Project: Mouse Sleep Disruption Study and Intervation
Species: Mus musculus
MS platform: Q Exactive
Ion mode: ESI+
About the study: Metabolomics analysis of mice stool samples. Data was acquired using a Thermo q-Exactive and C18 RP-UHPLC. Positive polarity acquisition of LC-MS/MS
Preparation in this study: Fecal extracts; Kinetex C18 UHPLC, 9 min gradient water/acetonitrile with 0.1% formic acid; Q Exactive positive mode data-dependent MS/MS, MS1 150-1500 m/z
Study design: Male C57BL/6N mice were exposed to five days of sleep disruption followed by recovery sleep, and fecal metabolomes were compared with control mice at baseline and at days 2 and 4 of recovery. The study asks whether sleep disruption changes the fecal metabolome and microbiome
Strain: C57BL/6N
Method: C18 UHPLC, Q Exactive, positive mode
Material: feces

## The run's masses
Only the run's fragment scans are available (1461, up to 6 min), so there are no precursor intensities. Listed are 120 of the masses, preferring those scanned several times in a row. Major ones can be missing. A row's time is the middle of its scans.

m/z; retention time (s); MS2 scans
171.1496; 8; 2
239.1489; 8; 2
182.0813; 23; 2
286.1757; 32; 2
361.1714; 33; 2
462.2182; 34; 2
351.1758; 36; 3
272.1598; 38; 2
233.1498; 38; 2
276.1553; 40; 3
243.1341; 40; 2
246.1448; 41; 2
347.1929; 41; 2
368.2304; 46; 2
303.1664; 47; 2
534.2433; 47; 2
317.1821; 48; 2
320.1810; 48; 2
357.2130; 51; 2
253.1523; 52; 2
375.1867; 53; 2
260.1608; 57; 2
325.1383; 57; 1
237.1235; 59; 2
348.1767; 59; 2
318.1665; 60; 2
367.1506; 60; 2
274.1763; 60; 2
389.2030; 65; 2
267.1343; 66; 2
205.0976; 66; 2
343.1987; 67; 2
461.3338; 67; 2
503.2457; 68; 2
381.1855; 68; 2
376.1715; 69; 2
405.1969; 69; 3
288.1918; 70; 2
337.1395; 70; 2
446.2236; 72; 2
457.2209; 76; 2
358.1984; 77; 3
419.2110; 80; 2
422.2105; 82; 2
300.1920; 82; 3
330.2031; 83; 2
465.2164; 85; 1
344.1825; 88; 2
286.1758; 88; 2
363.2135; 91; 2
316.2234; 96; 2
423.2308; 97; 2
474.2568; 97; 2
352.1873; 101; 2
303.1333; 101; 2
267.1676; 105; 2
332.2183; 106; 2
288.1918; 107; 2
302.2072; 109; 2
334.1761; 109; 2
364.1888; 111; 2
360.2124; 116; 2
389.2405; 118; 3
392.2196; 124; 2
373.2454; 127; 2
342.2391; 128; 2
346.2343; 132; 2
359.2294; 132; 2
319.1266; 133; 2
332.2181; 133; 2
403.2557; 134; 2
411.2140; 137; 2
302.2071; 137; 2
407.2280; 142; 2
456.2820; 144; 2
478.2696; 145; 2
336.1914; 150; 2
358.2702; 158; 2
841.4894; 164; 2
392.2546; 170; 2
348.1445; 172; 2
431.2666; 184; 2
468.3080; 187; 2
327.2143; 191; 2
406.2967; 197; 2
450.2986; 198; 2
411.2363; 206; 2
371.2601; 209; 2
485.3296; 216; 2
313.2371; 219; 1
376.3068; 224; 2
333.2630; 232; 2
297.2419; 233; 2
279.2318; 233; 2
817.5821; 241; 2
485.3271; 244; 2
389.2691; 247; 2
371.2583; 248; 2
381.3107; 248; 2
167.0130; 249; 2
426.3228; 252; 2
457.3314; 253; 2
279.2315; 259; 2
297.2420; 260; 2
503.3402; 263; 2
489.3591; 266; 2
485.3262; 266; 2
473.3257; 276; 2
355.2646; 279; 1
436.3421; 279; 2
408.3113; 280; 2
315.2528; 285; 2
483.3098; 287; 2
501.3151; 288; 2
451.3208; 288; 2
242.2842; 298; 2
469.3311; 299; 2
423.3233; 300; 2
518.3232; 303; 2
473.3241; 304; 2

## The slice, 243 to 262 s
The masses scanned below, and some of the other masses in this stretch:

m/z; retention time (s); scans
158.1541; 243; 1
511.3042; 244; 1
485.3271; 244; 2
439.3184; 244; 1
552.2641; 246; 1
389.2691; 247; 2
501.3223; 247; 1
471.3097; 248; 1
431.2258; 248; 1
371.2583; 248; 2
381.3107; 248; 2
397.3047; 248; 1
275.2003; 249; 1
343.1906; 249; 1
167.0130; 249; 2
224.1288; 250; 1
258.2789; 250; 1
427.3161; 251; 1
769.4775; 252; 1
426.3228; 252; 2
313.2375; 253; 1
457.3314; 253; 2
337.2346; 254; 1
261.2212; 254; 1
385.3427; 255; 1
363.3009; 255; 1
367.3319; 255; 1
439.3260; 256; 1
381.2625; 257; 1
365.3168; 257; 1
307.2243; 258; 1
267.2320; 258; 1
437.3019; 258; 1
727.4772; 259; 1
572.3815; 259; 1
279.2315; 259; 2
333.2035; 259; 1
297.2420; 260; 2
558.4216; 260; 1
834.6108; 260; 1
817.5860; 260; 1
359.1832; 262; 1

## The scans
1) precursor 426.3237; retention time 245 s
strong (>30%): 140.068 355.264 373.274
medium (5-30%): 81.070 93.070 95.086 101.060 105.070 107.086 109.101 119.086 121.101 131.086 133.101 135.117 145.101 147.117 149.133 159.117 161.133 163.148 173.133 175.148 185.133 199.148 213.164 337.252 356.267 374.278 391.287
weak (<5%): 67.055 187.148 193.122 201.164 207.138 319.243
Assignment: [M+NH4]+ of C24H40O5; best candidate, uncertain: Muricholic acid, CC(CCC(=O)O)C1CCC2C3C(O)C(O)C4CC(O)CCC4(C)C3CCC12C. Class: Steroids and steroid derivatives. This scan alone may not settle the call.
Assigned peaks: 391.287 C24H39O4+ | 373.274 C24H37O3+ | 355.264 C24H35O2+ | 337.252 C24H33O+ | 213.164 C16H21+ | 207.138 C13H19O2+ | 199.148 C15H19+ | 193.122 C12H17O2+ | 187.148 C14H19+ | 185.133 C14H17+ | 175.148 C13H19+ | 173.133 C13H17+ | 163.148 C12H19+ | 161.133 C12H17+ | 159.117 C12H15+ | 149.133 C11H17+ | 147.117 C11H15+ | 145.101 C11H13+ | 135.117 C10H15+ | 133.101 C10H13+ | 131.086 C10H11+ | 121.101 C9H13+ | 119.086 C9H11+ | 109.101 C8H13+ | 107.086 C8H11+ | 105.070 C8H9+ | 101.060 C5H9O2+ | 95.086 C7H11+ | 93.070 C7H9+ | 81.070 C6H9+ | 67.055 C5H7+
Ranked candidates for C24H40O5 [M+NH4]+: Muricholic acid, CC(CCC(=O)O)C1CCC2C3C(O)C(O)C4CC(O)CCC4(C)C3CCC12C 68% | CC(CCC(=O)O)C1CCC2C3C(O)CC4CC(O)CCC4(C)C3C(O)CC12C 4% | none of these 28%

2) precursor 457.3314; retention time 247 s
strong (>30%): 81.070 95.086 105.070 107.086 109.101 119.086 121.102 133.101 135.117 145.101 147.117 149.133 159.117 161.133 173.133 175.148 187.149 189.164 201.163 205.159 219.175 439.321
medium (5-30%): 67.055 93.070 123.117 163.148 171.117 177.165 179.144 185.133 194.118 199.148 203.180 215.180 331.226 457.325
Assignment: Precursor loses H2O to 439.321. Fragments with one fitting formula: 173.133 C13H17+, 171.117 C13H15+, 163.148 C12H19+, 161.133 C12H17+, 159.117 C12H15+, 149.133 C11H17+, 147.117 C11H15+, 145.101 C11H13+, 135.117 C10H15+, 133.101 C10H13+, 123.117 C9H15+, 121.102 C9H13+, 119.086 C9H11+, 109.101 C8H13+, 107.086 C8H11+, 105.070 C8H9+, 95.086 C7H11+, 93.070 C7H9+, 81.070 C6H9+, 67.055 C5H7+.

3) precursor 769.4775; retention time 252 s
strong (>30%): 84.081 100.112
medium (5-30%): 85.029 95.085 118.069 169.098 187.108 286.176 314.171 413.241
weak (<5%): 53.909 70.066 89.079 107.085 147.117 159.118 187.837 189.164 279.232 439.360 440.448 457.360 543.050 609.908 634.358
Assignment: Fragments with one fitting formula: 100.112 C6H14N+, 95.085 C7H11+, 85.029 C4H5O2+, 84.081 C5H10N+. Often a marker: 84.081 (lysine or pipecolate immonium); isomers are possible.

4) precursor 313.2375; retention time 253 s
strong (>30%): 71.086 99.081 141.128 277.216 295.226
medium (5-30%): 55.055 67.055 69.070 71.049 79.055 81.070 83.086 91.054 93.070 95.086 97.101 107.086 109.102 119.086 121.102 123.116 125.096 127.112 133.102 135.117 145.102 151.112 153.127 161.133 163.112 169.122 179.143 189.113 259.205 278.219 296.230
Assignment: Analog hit: FA 18:2;O | [M+H]+ | delta +15.9949 | +O. Likely C18H32O4, observed as [M+H]+. Probably an extra oxygen (hydroxylated or oxidized form); the site is not known. The formula is firmer than the structure.
Assigned peaks: 295.226 C18H31O3+ | 277.216 C18H29O2+ | 259.205 C18H27O+ | 179.143 C12H19O+ | 169.122 C10H17O2+ | 163.112 C11H15O+ | 161.133 C12H17+ | 153.127 C10H17O+ | 151.112 C10H15O+ | 145.102 C11H13+ | 135.117 C10H15+ | 133.102 C10H13+ | 127.112 C8H15O+ | 125.096 C8H13O+ | 123.116 C9H15+ | 121.102 C9H13+ | 119.086 C9H11+ | 109.102 C8H13+ | 107.086 C8H11+ | 99.081 C6H11O+ | 97.101 C7H13+ | 95.086 C7H11+ | 93.070 C7H9+ | 91.054 C7H7+ | 83.086 C6H11+ | 81.070 C6H9+ | 79.055 C6H7+ | 71.086 C5H11+ | 71.049 C4H7O+ | 69.070 C5H9+ | 67.055 C5H7+ | 55.055 C4H7+

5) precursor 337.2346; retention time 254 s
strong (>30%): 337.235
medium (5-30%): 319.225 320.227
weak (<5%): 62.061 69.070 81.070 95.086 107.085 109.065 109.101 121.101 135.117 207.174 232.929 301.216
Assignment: Ion C18H34NaO4+, likely [M+Na]+ of C18H34O4; structure open.
Assigned peaks: 337.235 precursor | 319.225 C18H32NaO3+ | 95.086 C7H11+ | 81.070 C6H9+

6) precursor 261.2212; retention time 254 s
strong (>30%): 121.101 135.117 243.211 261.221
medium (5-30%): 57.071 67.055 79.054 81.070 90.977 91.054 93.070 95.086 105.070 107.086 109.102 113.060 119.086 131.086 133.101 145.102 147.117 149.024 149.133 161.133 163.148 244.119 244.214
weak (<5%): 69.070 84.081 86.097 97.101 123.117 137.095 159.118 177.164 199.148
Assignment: Ion formula C18H29O+; adduct and structure open.
Assigned peaks: 261.221 precursor | 243.211 C18H27+ | 199.148 C15H19+ | 177.164 C13H21+ | 163.148 C12H19+ | 161.133 C12H17+ | 159.118 C12H15+ | 149.133 C11H17+ | 147.117 C11H15+ | 145.102 C11H13+ | 135.117 C10H15+ | 133.101 C10H13+ | 131.086 C10H11+ | 123.117 C9H15+ | 121.101 C9H13+ | 119.086 C9H11+ | 109.102 C8H13+ | 107.086 C8H11+ | 105.070 C8H9+ | 97.101 C7H13+ | 95.086 C7H11+ | 93.070 C7H9+ | 91.054 C7H7+ | 81.070 C6H9+ | 79.054 C6H7+ | 69.070 C5H9+ | 67.055 C5H7+ | 57.071 C4H9+

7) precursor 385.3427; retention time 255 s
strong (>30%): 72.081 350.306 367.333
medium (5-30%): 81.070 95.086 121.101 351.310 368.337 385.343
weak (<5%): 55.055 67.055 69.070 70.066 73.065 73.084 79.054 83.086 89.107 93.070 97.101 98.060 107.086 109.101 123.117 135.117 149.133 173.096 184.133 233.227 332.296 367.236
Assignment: Ion C22H45N2O3+, likely [M+H]+ of C22H44N2O3; structure open.
Assigned peaks: 385.343 precursor | 367.333 C22H43N2O2+ | 350.306 C22H40NO2+ | 121.101 C9H13+ | 95.086 C7H11+ | 81.070 C6H9+ | 73.065 C4H9O+ | 72.081 C4H10N+

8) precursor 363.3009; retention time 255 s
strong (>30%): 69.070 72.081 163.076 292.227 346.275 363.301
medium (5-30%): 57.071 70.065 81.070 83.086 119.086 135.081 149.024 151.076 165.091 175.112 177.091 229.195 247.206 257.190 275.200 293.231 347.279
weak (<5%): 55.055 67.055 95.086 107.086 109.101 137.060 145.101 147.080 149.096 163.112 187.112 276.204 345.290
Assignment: Ion formula C22H39N2O2+; adduct and structure open.
Assigned peaks: 363.301 precursor | 346.275 C22H36NO2+ | 345.290 C22H37N2O+ | 292.227 C18H30NO2+ | 275.200 C18H27O2+ | 247.206 C17H27O+ | 229.195 C17H25+ | 187.112 C13H15O+ | 177.091 C11H13O2+ | 175.112 C12H15O+ | 165.091 C10H13O2+ | 163.112 C11H15O+ | 163.076 C10H11O2+ | 151.076 C9H11O2+ | 149.096 C10H13O+ | 147.080 C10H11O+ | 145.101 C11H13+ | 137.060 C8H9O2+ | 135.081 C9H11O+ | 119.086 C9H11+ | 109.101 C8H13+ | 107.086 C8H11+ | 95.086 C7H11+ | 83.086 C6H11+ | 81.070 C6H9+ | 72.081 C4H10N+ | 70.065 C4H8N+ | 69.070 C5H9+ | 67.055 C5H7+ | 57.071 C4H9+ | 55.055 C4H7+

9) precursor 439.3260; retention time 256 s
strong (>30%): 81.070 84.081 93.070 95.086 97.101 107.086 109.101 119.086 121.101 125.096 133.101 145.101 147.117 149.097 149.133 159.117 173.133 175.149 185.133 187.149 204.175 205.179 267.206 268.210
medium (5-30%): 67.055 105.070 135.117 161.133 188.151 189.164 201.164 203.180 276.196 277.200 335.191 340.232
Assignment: Fragments with one fitting formula: 173.133 C13H17+, 161.133 C12H17+, 159.117 C12H15+, 149.133 C11H17+, 147.117 C11H15+, 145.101 C11H13+, 135.117 C10H15+, 133.101 C10H13+, 121.101 C9H13+, 119.086 C9H11+, 109.101 C8H13+, 107.086 C8H11+, 105.070 C8H9+, 97.101 C7H13+, 95.086 C7H11+, 93.070 C7H9+, 84.081 C5H10N+, 81.070 C6H9+, 67.055 C5H7+. Often a marker: 84.081 (lysine or pipecolate immonium); isomers are possible.

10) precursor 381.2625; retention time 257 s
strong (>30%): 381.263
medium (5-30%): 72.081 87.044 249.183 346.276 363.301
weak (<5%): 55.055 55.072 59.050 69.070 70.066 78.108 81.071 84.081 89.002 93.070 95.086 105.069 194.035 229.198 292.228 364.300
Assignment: Fragments with one fitting formula: 95.086 C7H11+, 93.070 C7H9+, 87.044 C4H7O2+, 84.081 C5H10N+, 81.071 C6H9+, 72.081 C4H10N+, 70.066 C4H8N+, 69.070 C5H9+, 59.050 C3H7O+, 55.055 C4H7+. Often a marker: 70.066 (proline immonium); isomers are possible.

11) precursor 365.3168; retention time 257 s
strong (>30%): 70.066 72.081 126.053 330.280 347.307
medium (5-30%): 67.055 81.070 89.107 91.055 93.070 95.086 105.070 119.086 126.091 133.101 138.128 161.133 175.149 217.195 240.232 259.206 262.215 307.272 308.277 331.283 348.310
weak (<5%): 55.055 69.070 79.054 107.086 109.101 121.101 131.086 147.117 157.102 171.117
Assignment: Tentatively the lipid FA 18:3;O amide of putrescine (C22H40N2O2, [M+H]+).
Assigned peaks: 347.307 C22H39N2O+ | 330.280 C22H36NO+ | 240.232 C15H30NO+ | 217.195 C16H25+ | 175.149 C13H19+ | 171.117 C13H15+ | 161.133 C12H17+ | 157.102 C12H13+ | 147.117 C11H15+ | 138.128 C9H16N+ | 133.101 C10H13+ | 131.086 C10H11+ | 126.091 C7H12NO+ | 121.101 C9H13+ | 119.086 C9H11+ | 107.086 C8H11+ | 105.070 C8H9+ | 95.086 C7H11+ | 93.070 C7H9+ | 91.055 C7H7+ | 89.107 C4H13N2+ | 81.070 C6H9+ | 72.081 C4H10N+ | 70.066 C4H8N+ | 69.070 C5H9+ | 67.055 C5H7+

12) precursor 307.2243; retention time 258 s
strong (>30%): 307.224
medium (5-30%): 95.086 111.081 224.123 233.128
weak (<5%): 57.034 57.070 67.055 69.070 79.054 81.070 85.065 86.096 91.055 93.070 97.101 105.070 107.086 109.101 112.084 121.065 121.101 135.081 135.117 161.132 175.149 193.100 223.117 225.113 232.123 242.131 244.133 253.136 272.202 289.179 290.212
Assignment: Fragments with one fitting formula: 109.101 C8H13+, 107.086 C8H11+, 105.070 C8H9+, 95.086 C7H11+, 93.070 C7H9+, 81.070 C6H9+, 67.055 C5H7+.

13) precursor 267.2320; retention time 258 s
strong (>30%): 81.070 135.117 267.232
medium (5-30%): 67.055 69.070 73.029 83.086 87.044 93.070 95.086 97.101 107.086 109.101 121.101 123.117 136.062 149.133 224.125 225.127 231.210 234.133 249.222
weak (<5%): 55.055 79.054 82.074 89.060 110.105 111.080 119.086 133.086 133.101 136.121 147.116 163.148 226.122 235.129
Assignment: Ion formula C17H31O2+; adduct and structure open.
Assigned peaks: 267.232 precursor | 249.222 C17H29O+ | 231.210 C17H27+ | 163.148 C12H19+ | 149.133 C11H17+ | 135.117 C10H15+ | 133.101 C10H13+ | 123.117 C9H15+ | 121.101 C9H13+ | 119.086 C9H11+ | 111.080 C7H11O+ | 109.101 C8H13+ | 107.086 C8H11+ | 97.101 C7H13+ | 95.086 C7H11+ | 93.070 C7H9+ | 87.044 C4H7O2+ | 83.086 C6H11+ | 81.070 C6H9+ | 79.054 C6H7+ | 73.029 C3H5O2+ | 69.070 C5H9+ | 67.055 C5H7+ | 55.055 C4H7+

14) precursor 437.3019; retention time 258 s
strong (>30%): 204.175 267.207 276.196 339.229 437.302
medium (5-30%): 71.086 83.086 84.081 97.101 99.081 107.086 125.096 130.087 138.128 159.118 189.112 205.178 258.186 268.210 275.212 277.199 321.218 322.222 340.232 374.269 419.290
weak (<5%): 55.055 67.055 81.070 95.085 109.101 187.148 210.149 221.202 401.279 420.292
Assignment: Best ion formula, uncertain: C24H41N2O5+.
Assigned peaks: 437.302 precursor | 419.290 C24H39N2O4+ | 401.279 C24H37N2O3+ | 374.269 C23H36NO3+ | 339.229 C18H31N2O4+ | 321.218 C18H29N2O3+ | 276.196 C17H26NO2+ | 275.212 C17H27N2O+ | 267.207 C15H27N2O2+ | 258.186 C17H24NO+ | 204.175 C14H22N+ | 189.112 C9H17O4+ | 159.118 C12H15+ | 138.128 C9H16N+ | 130.087 C6H12NO2+ | 125.096 C8H13O+ | 107.086 C8H11+ | 99.081 C6H11O+ | 97.101 C7H13+ | 95.085 C7H11+ | 84.081 C5H10N+ | 83.086 C6H11+ | 81.070 C6H9+ | 71.086 C5H11+ | 55.055 C4H7+

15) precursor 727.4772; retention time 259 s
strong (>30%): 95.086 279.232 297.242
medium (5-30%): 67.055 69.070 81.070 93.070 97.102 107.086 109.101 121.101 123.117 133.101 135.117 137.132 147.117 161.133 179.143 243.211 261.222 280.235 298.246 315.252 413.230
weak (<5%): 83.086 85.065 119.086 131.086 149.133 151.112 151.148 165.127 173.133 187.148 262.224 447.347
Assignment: Fragments with one fitting formula: 161.133 C12H17+, 147.117 C11H15+, 137.132 C10H17+, 135.117 C10H15+, 133.101 C10H13+, 123.117 C9H15+, 121.101 C9H13+, 109.101 C8H13+, 107.086 C8H11+, 97.102 C7H13+, 95.086 C7H11+, 93.070 C7H9+, 81.070 C6H9+, 69.070 C5H9+, 67.055 C5H7+. Candidate ion formulas, none certain: C43H67O9+ 0.18.

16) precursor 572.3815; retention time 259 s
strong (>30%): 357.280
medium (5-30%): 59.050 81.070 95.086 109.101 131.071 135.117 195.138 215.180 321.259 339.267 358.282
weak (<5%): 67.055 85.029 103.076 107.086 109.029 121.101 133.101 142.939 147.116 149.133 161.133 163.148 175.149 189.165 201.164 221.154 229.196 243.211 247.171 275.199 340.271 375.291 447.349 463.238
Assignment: Ion formula C30H54NO9+; adduct and structure open. Some main peaks are unassigned, so the spectrum may be mixed.

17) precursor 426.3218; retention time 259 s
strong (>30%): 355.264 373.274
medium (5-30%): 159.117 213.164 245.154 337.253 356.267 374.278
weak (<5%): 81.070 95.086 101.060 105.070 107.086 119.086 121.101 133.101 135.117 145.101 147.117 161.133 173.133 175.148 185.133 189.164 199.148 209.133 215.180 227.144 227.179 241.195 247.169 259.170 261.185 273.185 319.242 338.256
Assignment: [M+NH4]+ of cholic acid (C24H40O5); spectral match. CC(CCC(=O)O)C1CCC2C3C(O)CC4CC(O)CCC4(C)C3CC(O)C12C Regioisomers cannot be ruled out by MS2. (Lipids and lipid-like molecules > Steroids and steroid derivatives).
Assigned peaks: 373.274 C24H37O3+ | 355.264 C24H35O2+ | 337.253 C24H33O+ | 227.179 C17H23+ | 227.144 C16H19O+ | 213.164 C16H21+ | 209.133 C16H17+ | 199.148 C15H19+ | 185.133 C14H17+ | 173.133 C13H17+ | 161.133 C12H17+ | 159.117 C12H15+ | 147.117 C11H15+ | 145.101 C11H13+ | 135.117 C10H15+ | 133.101 C10H13+ | 121.101 C9H13+ | 119.086 C9H11+ | 107.086 C8H11+ | 105.070 C8H9+ | 101.060 C5H9O2+ | 95.086 C7H11+ | 81.070 C6H9+

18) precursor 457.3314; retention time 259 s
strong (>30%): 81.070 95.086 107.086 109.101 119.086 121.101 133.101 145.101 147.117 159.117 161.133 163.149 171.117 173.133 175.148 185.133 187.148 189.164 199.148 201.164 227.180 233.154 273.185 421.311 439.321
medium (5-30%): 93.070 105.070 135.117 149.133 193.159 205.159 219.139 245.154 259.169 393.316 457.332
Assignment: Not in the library, but it fragments like Platanic acid (CC(=O)C1CCC2(C(=O)O)CCC3(C)C(CCC4C5(C)CCC(O)C(C)(C)C5CCC43C)C12) offset by -2.0157 = -H2. That gives C29H44O4 ([M+H]+). Probably two fewer hydrogens (one more ring or double bond); the site is not known. The scaffold is a hypothesis.
Assigned peaks: 457.332 precursor | 439.321 C29H43O3+ | 421.311 C29H41O2+ | 393.316 C28H41O+ | 233.154 C15H21O2+ | 219.139 C14H19O2+ | 205.159 C14H21O+ | 201.164 C15H21+ | 199.148 C15H19+ | 189.164 C14H21+ | 187.148 C14H19+ | 185.133 C14H17+ | 175.148 C13H19+ | 173.133 C13H17+ | 171.117 C13H15+ | 163.149 C12H19+ | 161.133 C12H17+ | 159.117 C12H15+ | 149.133 C11H17+ | 147.117 C11H15+ | 145.101 C11H13+ | 135.117 C10H15+ | 133.101 C10H13+ | 121.101 C9H13+ | 119.086 C9H11+ | 109.101 C8H13+ | 107.086 C8H11+ | 105.070 C8H9+ | 95.086 C7H11+ | 93.070 C7H9+ | 81.070 C6H9+

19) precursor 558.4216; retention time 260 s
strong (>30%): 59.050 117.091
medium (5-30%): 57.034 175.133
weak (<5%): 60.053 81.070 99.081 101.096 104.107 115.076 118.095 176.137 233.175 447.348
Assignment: [M+NH4]+ of C27H56O10: PPG (9), CC(O)COC(C)COC(C)COC(C)COC(C)COC(C)COC(C)COC(C)COC(C)CO. Class: Organooxygen compounds.
Assigned peaks: 233.175 C12H25O4+ | 175.133 C9H19O3+ | 117.091 C6H13O2+ | 59.050 C3H7O+ | 57.034 C3H5O+
Ranked candidates for C27H56O10 [M+NH4]+: PPG (9), CC(O)COC(C)COC(C)COC(C)COC(C)COC(C)COC(C)COC(C)COC(C)CO 97% | none of these 3%

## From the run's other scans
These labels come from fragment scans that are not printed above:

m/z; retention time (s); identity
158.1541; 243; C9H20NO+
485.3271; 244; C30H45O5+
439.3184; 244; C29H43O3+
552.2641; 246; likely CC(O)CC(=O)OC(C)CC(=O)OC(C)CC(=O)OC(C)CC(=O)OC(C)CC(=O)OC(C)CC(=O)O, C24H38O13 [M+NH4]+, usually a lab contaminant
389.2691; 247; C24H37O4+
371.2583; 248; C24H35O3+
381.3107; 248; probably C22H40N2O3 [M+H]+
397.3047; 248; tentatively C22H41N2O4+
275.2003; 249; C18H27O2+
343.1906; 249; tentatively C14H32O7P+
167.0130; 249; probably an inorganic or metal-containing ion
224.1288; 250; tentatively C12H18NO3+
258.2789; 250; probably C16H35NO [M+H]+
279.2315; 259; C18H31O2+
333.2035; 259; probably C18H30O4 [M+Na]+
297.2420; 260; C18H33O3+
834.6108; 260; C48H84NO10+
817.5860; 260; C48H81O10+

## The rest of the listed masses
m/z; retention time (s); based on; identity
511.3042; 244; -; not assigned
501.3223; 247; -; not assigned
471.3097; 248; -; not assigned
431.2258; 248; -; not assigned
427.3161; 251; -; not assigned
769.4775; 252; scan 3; not assigned
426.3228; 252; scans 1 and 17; putatively cholic acid, C24H40O5 [M+NH4]+
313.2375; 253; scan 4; probably C18H32O4 [M+H]+
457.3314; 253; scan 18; probably C29H44O4 [M+H]+
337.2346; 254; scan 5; probably C18H34O4 [M+Na]+
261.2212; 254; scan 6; C18H29O+
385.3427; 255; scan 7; probably C22H44N2O3 [M+H]+
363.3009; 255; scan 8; C22H39N2O2+
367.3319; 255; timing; probably [M+H-H2O]+ of the molecule that gives 385.3427 (C22H44N2O3)
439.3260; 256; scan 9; not assigned
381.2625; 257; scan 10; not assigned
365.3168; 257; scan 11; tentatively FA 18:3;O amide of putrescine, C22H40N2O2 [M+H]+
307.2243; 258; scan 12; not assigned
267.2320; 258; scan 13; C17H31O2+
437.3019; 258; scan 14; tentatively C24H41N2O5+
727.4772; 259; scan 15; not assigned
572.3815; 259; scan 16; probably C30H54NO9+ (the spectrum may be mixed)
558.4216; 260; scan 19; PPG (9), C27H56O10 [M+NH4]+, usually a lab contaminant
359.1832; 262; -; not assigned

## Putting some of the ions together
- At 255 s, 2 masses probably come from one molecule, C22H44N2O3: 385.3427 [M+H]+ and 367.3319 [M+H-H2O]+.